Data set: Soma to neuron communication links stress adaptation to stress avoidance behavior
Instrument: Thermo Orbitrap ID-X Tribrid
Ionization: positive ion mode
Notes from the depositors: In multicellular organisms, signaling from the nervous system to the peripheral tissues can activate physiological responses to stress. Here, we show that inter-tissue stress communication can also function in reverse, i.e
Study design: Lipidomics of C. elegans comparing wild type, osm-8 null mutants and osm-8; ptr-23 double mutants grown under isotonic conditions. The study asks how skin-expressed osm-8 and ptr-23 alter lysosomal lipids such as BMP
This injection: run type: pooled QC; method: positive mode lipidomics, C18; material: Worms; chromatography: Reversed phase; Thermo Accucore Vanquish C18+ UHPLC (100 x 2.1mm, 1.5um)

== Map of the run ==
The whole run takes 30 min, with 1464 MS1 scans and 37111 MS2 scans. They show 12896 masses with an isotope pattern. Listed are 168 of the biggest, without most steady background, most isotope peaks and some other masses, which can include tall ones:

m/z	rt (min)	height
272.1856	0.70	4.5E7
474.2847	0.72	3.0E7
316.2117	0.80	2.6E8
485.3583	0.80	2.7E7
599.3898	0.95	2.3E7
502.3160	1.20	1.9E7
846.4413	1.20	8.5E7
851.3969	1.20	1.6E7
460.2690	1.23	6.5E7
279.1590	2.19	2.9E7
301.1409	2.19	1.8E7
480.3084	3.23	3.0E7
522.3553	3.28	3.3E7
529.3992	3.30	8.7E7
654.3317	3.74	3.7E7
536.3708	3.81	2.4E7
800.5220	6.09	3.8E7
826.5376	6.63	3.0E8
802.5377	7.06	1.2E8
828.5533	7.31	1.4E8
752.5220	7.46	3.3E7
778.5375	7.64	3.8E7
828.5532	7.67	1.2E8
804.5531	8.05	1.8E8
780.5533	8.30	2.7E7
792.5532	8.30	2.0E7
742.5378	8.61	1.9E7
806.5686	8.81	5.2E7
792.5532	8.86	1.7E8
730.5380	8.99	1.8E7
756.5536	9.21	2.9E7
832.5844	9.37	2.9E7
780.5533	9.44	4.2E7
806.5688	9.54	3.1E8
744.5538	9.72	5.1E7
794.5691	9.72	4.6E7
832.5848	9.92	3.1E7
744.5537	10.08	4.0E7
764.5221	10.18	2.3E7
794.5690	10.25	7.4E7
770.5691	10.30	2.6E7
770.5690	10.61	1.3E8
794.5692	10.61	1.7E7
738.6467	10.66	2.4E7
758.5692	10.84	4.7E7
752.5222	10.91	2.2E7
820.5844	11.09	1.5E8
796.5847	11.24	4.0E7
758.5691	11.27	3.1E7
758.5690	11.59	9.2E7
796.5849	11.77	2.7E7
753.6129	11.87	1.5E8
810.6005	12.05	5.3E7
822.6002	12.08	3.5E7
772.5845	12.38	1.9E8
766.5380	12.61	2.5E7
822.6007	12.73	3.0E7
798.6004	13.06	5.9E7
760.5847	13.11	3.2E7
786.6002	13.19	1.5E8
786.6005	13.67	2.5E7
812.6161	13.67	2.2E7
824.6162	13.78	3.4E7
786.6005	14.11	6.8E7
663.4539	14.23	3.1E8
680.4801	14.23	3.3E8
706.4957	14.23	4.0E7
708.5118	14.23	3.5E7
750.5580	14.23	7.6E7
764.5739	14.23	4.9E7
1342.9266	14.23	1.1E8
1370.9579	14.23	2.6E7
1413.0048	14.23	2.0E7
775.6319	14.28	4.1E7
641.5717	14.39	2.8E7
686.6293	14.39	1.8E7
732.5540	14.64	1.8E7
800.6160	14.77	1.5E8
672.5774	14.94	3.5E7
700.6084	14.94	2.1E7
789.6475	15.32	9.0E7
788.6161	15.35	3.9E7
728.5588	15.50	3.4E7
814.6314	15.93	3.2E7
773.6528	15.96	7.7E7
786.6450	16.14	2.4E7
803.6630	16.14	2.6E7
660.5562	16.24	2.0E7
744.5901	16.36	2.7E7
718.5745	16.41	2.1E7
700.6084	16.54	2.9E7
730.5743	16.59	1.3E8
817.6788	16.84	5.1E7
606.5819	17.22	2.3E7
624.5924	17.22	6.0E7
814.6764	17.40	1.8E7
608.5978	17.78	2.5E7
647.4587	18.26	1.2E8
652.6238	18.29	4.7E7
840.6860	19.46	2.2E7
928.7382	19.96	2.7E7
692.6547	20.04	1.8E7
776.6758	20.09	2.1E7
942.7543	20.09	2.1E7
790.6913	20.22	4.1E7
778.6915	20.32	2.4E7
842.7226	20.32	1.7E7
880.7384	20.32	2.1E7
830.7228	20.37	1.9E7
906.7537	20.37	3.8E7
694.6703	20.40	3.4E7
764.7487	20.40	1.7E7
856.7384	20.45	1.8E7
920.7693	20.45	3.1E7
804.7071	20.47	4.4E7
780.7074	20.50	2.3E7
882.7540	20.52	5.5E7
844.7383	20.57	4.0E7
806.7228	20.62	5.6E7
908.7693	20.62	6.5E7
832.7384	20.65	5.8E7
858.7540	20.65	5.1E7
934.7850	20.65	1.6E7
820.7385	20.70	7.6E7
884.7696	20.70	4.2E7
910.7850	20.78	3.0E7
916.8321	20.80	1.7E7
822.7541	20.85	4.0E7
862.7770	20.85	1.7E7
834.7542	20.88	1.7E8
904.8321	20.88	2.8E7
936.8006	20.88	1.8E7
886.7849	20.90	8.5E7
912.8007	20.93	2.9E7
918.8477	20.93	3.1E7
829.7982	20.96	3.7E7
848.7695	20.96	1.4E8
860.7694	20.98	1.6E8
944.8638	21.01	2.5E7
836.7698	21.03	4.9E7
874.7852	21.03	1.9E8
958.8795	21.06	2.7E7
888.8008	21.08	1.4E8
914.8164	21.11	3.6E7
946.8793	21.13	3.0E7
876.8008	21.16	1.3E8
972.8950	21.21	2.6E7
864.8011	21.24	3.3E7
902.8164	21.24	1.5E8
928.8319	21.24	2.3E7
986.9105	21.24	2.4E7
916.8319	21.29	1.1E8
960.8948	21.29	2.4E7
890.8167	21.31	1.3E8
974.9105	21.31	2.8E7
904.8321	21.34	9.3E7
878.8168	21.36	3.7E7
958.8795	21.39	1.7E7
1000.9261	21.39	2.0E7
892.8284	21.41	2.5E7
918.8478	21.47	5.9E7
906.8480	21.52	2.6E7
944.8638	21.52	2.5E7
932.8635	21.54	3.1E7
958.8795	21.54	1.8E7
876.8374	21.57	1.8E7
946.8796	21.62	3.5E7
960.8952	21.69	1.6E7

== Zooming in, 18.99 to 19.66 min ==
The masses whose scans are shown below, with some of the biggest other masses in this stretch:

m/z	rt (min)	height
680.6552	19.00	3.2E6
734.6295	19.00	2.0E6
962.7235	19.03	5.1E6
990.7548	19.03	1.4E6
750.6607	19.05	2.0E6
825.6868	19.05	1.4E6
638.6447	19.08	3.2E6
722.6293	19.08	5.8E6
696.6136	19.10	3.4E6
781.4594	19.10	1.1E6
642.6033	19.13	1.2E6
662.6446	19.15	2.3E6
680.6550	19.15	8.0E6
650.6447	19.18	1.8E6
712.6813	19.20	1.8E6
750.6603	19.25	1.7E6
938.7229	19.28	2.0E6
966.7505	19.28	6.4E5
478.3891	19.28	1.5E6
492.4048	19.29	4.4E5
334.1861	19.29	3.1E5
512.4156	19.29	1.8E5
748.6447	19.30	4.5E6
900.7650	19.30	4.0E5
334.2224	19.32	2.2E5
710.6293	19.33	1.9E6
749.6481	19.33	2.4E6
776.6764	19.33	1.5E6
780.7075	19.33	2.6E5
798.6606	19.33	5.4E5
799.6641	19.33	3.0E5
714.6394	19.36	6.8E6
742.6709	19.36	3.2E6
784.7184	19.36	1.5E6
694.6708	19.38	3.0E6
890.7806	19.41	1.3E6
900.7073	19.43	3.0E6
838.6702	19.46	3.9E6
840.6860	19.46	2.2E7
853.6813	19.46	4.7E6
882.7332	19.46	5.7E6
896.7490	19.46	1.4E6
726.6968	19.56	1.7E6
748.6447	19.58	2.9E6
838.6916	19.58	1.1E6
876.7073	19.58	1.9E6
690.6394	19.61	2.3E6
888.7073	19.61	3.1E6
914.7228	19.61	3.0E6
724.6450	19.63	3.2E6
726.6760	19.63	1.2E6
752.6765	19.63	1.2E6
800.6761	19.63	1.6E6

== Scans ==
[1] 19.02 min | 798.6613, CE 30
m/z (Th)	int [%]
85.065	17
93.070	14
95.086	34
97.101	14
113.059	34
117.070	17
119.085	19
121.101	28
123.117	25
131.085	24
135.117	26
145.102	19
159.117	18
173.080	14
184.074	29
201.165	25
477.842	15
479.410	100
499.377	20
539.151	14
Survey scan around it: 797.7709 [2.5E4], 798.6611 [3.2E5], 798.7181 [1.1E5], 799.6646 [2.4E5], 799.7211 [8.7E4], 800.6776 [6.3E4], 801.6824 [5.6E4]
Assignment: Ion formula probably C50H88NO6+.
Peak formulas, by exact mass: 85.065 C5H9O+; 93.070 C7H9+; 95.086 C7H11+; 97.101 C7H13+; 113.059 C6H9O2+; 117.070 C9H9+; 119.085 C9H11+; 121.101 C9H13+; 123.117 C9H15+; 131.085 C10H11+; 135.117 C10H15+; 145.102 C11H13+; 159.117 C12H15+; 173.080 C8H13O4+; 479.410 C30H55O4+; 499.377 C32H51O4+

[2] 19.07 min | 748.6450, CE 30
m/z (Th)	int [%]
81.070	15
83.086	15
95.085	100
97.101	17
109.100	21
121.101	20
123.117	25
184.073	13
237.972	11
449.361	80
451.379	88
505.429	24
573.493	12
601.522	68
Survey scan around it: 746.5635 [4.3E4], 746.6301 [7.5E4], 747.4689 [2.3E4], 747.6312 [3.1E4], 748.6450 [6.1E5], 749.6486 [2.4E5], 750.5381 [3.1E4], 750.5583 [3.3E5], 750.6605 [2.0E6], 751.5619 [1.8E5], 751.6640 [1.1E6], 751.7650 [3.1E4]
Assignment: C46H86NO6+; most likely C46H82O6 as [M+NH4]+. No structure assigned.
Peak formulas, by exact mass: 81.070 C6H9+; 83.086 C6H11+; 95.085 C7H11+; 97.101 C7H13+; 109.100 C8H13+; 121.101 C9H13+; 123.117 C9H15+; 449.361 C28H49O4+

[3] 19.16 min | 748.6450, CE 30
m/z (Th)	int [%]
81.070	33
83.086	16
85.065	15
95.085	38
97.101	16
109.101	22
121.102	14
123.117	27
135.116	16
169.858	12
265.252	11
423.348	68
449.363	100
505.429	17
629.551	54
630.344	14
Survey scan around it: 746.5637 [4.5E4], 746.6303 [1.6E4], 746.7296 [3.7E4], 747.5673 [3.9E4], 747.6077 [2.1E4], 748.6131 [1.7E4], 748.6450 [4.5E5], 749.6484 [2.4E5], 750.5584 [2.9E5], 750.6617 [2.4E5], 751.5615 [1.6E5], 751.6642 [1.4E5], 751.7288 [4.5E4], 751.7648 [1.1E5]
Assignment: C46H86NO6+; most likely C46H82O6 as [M+NH4]+. No structure assigned.
Peak formulas, by exact mass: 81.070 C6H9+; 83.086 C6H11+; 85.065 C5H9O+; 95.085 C7H11+; 97.101 C7H13+; 109.101 C8H13+; 121.102 C9H13+; 123.117 C9H15+; 135.116 C10H15+; 265.252 C18H33O+; 449.363 C28H49O4+; 629.551 C41H73O4+

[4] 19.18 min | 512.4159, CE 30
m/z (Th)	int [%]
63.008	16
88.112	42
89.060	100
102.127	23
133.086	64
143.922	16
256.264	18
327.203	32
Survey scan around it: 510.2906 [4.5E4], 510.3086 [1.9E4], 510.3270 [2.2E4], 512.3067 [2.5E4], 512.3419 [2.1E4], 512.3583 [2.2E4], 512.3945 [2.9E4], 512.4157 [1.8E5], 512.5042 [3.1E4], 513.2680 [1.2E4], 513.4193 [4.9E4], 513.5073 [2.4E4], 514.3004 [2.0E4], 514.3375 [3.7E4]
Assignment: Composition C26H58NO8+; not identified further.
Peak formulas, by exact mass: 63.008 CH3O3+; 89.060 C4H9O2+; 133.086 C6H13O3+

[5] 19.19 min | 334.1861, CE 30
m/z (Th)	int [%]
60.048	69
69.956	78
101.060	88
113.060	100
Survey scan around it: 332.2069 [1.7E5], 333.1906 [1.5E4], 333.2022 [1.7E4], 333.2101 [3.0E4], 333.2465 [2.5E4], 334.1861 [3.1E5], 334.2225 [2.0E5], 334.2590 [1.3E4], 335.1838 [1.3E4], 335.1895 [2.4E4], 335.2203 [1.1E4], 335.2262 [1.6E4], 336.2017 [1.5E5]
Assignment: Composition C15H28NO7+; not identified further. This scan alone may not settle the call.
Peak formulas, by exact mass: 101.060 C5H9O2+; 113.060 C6H9O2+

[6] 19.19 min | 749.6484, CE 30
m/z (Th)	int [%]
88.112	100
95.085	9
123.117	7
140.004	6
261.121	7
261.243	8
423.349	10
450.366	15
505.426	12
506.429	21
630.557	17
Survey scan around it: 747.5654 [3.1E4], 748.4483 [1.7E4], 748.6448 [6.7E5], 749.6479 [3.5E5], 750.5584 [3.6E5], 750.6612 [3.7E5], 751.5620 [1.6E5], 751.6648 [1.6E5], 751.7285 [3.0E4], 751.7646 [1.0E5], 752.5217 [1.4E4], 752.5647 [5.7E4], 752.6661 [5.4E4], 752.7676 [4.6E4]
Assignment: Composition C46H86NO6+; not identified further. What was isolated is the M+1 isotope of that ion.

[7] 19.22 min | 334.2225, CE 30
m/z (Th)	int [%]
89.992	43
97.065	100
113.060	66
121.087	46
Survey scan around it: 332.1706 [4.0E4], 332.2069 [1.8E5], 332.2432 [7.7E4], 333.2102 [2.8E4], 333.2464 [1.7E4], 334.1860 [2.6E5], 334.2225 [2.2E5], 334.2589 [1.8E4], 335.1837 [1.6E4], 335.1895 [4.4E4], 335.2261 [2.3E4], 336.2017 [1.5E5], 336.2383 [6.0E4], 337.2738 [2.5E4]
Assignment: Ion formula probably C16H32NO6+. This scan alone may not settle the call. The spectrum may be mixed.
Peak formulas, by exact mass: 97.065 C6H9O+; 113.060 C6H9O2+

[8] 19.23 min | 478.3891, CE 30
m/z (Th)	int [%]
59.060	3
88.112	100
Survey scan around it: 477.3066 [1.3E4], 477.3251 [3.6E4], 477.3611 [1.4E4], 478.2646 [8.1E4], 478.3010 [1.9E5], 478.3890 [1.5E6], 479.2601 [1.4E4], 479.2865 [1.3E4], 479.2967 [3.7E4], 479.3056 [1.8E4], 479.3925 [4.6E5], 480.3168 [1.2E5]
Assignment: Composition C29H52NO4+; not identified further.
Peak formulas, by exact mass: 88.112 C5H14N+

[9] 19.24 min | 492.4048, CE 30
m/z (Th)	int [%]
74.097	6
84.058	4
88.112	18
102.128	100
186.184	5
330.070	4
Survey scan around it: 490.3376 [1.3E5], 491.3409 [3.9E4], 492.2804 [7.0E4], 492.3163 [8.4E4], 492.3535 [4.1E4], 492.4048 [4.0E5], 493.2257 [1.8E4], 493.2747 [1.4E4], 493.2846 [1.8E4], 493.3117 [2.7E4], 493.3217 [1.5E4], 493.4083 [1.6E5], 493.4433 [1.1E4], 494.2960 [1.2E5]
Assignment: Ion formula probably C30H54NO4+.

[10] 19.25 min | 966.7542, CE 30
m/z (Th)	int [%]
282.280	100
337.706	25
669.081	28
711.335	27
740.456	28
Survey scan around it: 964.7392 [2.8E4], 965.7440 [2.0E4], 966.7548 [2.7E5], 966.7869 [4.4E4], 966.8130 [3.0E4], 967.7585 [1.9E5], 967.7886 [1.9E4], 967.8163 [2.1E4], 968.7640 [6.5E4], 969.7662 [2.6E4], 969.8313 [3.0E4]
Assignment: Composition C63H100NO6+; not identified further. This scan alone may not settle the call. Some main peaks are unassigned, so the spectrum may be mixed.

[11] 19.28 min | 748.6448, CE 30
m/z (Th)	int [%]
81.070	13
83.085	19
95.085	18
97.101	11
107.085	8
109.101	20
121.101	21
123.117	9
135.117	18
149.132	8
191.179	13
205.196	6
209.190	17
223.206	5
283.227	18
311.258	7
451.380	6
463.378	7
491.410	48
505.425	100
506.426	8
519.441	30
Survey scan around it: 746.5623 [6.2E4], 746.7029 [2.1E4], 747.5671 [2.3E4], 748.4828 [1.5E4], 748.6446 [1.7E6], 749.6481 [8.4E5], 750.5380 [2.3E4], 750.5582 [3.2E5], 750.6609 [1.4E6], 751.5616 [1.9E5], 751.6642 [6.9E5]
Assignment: triacylglycerol; TG 43:3; C46H82O6; [M+NH4]+.
Peak formulas, by exact mass: 81.070 C6H9+; 83.085 C6H11+; 95.085 C7H11+; 97.101 C7H13+; 107.085 C8H11+; 109.101 C8H13+; 121.101 C9H13+; 123.117 C9H15+; 135.117 C10H15+; 149.132 C11H17+; 191.179 C14H23+; 209.190 C14H25O+; 223.206 C15H27O+; 283.227 C17H31O3+; 311.258 C19H35O3+; 463.378 C29H51O4+; 491.410 C31H55O4+; 505.425 C32H57O4+; 519.441 C33H59O4+

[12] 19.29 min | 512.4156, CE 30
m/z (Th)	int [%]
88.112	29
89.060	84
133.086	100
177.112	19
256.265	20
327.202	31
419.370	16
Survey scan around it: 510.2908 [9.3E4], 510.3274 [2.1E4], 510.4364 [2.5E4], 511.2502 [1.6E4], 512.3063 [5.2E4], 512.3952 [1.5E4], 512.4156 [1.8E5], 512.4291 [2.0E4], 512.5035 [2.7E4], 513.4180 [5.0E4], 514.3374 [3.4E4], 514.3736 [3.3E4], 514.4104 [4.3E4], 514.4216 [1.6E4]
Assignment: Composition C26H58NO8+; not identified further.
Peak formulas, by exact mass: 89.060 C4H9O2+; 133.086 C6H13O3+; 177.112 C8H17O4+

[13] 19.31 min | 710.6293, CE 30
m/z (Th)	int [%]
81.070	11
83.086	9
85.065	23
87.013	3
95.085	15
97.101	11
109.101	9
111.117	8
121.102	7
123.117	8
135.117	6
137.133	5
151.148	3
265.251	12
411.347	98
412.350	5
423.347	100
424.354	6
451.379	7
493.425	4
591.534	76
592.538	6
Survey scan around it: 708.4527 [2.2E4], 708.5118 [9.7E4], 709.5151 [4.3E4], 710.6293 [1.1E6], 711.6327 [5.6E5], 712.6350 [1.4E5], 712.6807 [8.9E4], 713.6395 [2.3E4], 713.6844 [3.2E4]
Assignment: triacylglycerol; TG 40:1; C43H80O6; [M+NH4]+.
Peak formulas, by exact mass: 81.070 C6H9+; 83.086 C6H11+; 85.065 C5H9O+; 95.085 C7H11+; 97.101 C7H13+; 109.101 C8H13+; 111.117 C8H15+; 121.102 C9H13+; 123.117 C9H15+; 135.117 C10H15+; 137.133 C10H17+; 265.251 C18H33O+; 411.347 C25H47O4+; 423.347 C26H47O4+; 493.425 C31H57O4+; 591.534 C38H71O4+

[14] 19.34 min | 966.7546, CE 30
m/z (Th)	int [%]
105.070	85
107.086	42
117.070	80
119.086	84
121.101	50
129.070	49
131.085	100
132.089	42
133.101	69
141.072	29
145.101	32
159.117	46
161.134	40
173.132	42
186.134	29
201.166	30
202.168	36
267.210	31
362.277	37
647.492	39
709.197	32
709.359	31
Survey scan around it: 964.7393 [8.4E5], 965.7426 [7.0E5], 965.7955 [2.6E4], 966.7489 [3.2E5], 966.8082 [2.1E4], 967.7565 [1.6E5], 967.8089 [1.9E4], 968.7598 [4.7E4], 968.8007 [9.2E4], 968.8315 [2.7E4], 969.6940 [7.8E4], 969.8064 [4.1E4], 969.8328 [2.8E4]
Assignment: Ion formula probably C63H100NO6+.
Peak formulas, by exact mass: 105.070 C8H9+; 107.086 C8H11+; 117.070 C9H9+; 119.086 C9H11+; 121.101 C9H13+; 129.070 C10H9+; 131.085 C10H11+; 133.101 C10H13+; 145.101 C11H13+; 159.117 C12H15+; 173.132 C13H17+; 267.210 C20H27+

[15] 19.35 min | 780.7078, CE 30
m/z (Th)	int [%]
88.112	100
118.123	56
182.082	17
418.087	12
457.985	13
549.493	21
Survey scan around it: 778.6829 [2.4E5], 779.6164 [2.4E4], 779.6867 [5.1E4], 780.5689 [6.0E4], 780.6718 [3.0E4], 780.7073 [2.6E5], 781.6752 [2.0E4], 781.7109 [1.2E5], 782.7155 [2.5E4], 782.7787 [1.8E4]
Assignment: Ion formula probably C48H94NO6+.
Peak formulas, by exact mass: 182.082 C9H12NO3+

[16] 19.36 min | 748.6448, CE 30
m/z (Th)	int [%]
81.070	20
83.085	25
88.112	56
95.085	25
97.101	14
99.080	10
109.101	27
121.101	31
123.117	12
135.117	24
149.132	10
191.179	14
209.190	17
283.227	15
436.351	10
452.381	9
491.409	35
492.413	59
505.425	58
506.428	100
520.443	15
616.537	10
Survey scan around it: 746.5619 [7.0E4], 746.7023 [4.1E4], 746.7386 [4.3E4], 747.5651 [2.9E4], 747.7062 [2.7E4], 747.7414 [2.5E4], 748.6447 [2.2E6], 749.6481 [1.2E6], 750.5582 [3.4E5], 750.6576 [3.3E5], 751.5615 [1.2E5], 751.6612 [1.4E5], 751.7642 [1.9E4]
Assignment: Composition C46H86NO6+; not identified further. Likely class: Glycerolipids.
Peak formulas, by exact mass: 81.070 C6H9+; 83.085 C6H11+; 95.085 C7H11+; 97.101 C7H13+; 99.080 C6H11O+; 109.101 C8H13+; 121.101 C9H13+; 123.117 C9H15+; 135.117 C10H15+; 149.132 C11H17+; 191.179 C14H23+; 209.190 C14H25O+; 283.227 C17H31O3+; 491.409 C31H55O4+; 505.425 C32H57O4+

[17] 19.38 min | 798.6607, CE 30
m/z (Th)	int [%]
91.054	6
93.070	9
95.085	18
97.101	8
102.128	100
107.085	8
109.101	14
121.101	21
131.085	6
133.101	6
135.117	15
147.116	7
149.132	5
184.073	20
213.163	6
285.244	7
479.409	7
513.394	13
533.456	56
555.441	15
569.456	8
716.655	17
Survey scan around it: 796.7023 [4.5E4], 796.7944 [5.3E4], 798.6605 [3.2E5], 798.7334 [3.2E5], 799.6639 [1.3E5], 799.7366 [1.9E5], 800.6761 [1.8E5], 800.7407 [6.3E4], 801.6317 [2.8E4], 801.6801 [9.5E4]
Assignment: Composition C50H88NO6+; not identified further.
Peak formulas, by exact mass: 91.054 C7H7+; 93.070 C7H9+; 95.085 C7H11+; 97.101 C7H13+; 107.085 C8H11+; 109.101 C8H13+; 121.101 C9H13+; 131.085 C10H11+; 133.101 C10H13+; 135.117 C10H15+; 147.116 C11H15+; 149.132 C11H17+; 213.163 C16H21+; 479.409 C30H55O4+; 513.394 C33H53O4+; 533.456 C34H61O4+; 555.441 C36H59O4+; 569.456 C37H61O4+; 716.655 C46H86NO4+

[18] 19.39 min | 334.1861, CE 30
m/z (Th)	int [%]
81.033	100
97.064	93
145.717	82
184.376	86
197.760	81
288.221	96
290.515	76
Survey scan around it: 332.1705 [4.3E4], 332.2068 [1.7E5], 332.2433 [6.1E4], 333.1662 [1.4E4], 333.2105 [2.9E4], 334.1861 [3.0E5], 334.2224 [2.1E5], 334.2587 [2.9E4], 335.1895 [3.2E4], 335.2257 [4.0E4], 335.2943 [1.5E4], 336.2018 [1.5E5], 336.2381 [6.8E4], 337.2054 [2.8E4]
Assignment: Ion formula probably C15H28NO7+. This scan alone may not settle the call. Some main peaks are unassigned, so the spectrum may be mixed.

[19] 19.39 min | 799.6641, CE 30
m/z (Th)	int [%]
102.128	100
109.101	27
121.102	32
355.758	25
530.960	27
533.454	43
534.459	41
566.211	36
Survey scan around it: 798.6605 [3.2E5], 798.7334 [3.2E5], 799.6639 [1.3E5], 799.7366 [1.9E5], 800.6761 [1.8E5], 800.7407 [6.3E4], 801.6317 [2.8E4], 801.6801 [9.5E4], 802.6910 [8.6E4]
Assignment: Composition C50H88NO6+; not identified further. What was isolated is the M+1 isotope of that ion. The spectrum may be mixed.

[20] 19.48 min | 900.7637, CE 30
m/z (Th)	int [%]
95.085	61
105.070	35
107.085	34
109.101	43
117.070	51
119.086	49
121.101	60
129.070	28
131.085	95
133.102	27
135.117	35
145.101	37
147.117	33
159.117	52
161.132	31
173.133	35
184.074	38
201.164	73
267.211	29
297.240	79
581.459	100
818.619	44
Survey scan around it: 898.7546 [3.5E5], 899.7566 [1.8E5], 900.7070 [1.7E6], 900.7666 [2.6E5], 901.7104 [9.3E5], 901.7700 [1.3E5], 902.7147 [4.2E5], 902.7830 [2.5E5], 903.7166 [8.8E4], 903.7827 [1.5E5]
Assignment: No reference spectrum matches. No formula scored well. Fragments with one fitting formula: 161.132 C12H17+, 147.117 C11H15+, 145.101 C11H13+, 131.085 C10H11+, 129.070 C10H9+, 117.070 C9H9+, 109.101 C8H13+, 107.085 C8H11+, 105.070 C8H9+, 95.085 C7H11+. The spectrum may be mixed.

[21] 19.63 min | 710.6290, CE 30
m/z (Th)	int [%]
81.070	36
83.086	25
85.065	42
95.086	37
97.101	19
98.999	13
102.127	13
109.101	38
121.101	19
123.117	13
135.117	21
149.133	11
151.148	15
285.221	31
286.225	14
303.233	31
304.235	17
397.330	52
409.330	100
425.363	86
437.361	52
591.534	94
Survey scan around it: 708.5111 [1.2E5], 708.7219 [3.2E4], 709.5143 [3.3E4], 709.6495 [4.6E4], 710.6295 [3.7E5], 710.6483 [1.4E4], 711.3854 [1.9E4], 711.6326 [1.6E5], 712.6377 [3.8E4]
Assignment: Composition C43H84NO6+; not identified further.
Peak formulas, by exact mass: 81.070 C6H9+; 83.086 C6H11+; 85.065 C5H9O+; 95.086 C7H11+; 97.101 C7H13+; 109.101 C8H13+; 121.101 C9H13+; 123.117 C9H15+; 135.117 C10H15+; 149.133 C11H17+; 151.148 C11H19+; 285.221 C20H29O+; 397.330 C24H45O4+; 409.330 C25H45O4+; 425.363 C26H49O4+; 437.361 C27H49O4+; 591.534 C38H71O4+

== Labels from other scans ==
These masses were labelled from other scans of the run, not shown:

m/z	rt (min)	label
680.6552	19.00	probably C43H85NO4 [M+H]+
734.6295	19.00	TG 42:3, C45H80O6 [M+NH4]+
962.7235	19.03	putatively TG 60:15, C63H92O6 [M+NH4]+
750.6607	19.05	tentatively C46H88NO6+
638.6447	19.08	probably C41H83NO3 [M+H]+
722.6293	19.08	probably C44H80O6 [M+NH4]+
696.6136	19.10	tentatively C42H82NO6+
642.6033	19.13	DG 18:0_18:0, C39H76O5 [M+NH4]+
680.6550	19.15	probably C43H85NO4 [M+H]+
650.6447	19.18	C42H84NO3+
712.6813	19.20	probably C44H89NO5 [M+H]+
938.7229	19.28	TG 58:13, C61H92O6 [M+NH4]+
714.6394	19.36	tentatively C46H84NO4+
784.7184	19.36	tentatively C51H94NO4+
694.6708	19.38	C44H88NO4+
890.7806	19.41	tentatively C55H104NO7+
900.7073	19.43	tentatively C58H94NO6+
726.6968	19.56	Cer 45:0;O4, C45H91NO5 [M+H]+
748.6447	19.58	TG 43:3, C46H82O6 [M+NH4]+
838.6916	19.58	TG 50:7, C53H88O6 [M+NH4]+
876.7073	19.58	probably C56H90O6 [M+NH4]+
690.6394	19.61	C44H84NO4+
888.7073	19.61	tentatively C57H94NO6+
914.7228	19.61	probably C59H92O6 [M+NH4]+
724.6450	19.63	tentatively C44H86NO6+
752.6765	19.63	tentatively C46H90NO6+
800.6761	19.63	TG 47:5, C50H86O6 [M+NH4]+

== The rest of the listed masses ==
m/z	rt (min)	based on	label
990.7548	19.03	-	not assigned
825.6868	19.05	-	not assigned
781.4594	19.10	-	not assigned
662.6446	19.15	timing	probably [M+H-H2O]+ of the molecule that gives 680.6550 (C43H85NO4)
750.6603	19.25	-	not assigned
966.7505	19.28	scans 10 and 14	probably C63H100NO6+ (the spectrum may be mixed)
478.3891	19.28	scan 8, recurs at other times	C29H52NO4+ (perhaps background, or a peak's tail)
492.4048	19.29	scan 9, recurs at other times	tentatively C30H54NO4+ (perhaps background, or a peak's tail)
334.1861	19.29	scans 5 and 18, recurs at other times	probably C15H28NO7+ (perhaps background, or a peak's tail)
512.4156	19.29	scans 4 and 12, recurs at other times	C26H58NO8+ (perhaps background, or a peak's tail)
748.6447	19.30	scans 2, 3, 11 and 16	TG 43:3, C46H82O6 [M+NH4]+
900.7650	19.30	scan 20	not assigned
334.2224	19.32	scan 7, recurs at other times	tentatively C16H32NO6+ (the spectrum may be mixed) (perhaps background, or a peak's tail)
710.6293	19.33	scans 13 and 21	TG 40:1, C43H80O6 [M+NH4]+
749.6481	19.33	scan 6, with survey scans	probably an isotope peak of 748.6447
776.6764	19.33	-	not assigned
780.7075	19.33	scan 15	tentatively C48H94NO6+
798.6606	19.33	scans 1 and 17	tentatively C50H88NO6+
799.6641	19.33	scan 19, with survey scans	probably an isotope peak of 798.6606
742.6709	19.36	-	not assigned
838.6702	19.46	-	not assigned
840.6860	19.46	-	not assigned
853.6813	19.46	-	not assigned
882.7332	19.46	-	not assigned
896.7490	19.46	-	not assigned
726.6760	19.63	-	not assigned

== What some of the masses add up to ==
- At 19.15 min, 2 masses probably come from one molecule, C43H85NO4: 680.6550 [M+H]+ and 662.6446 [M+H-H2O]+.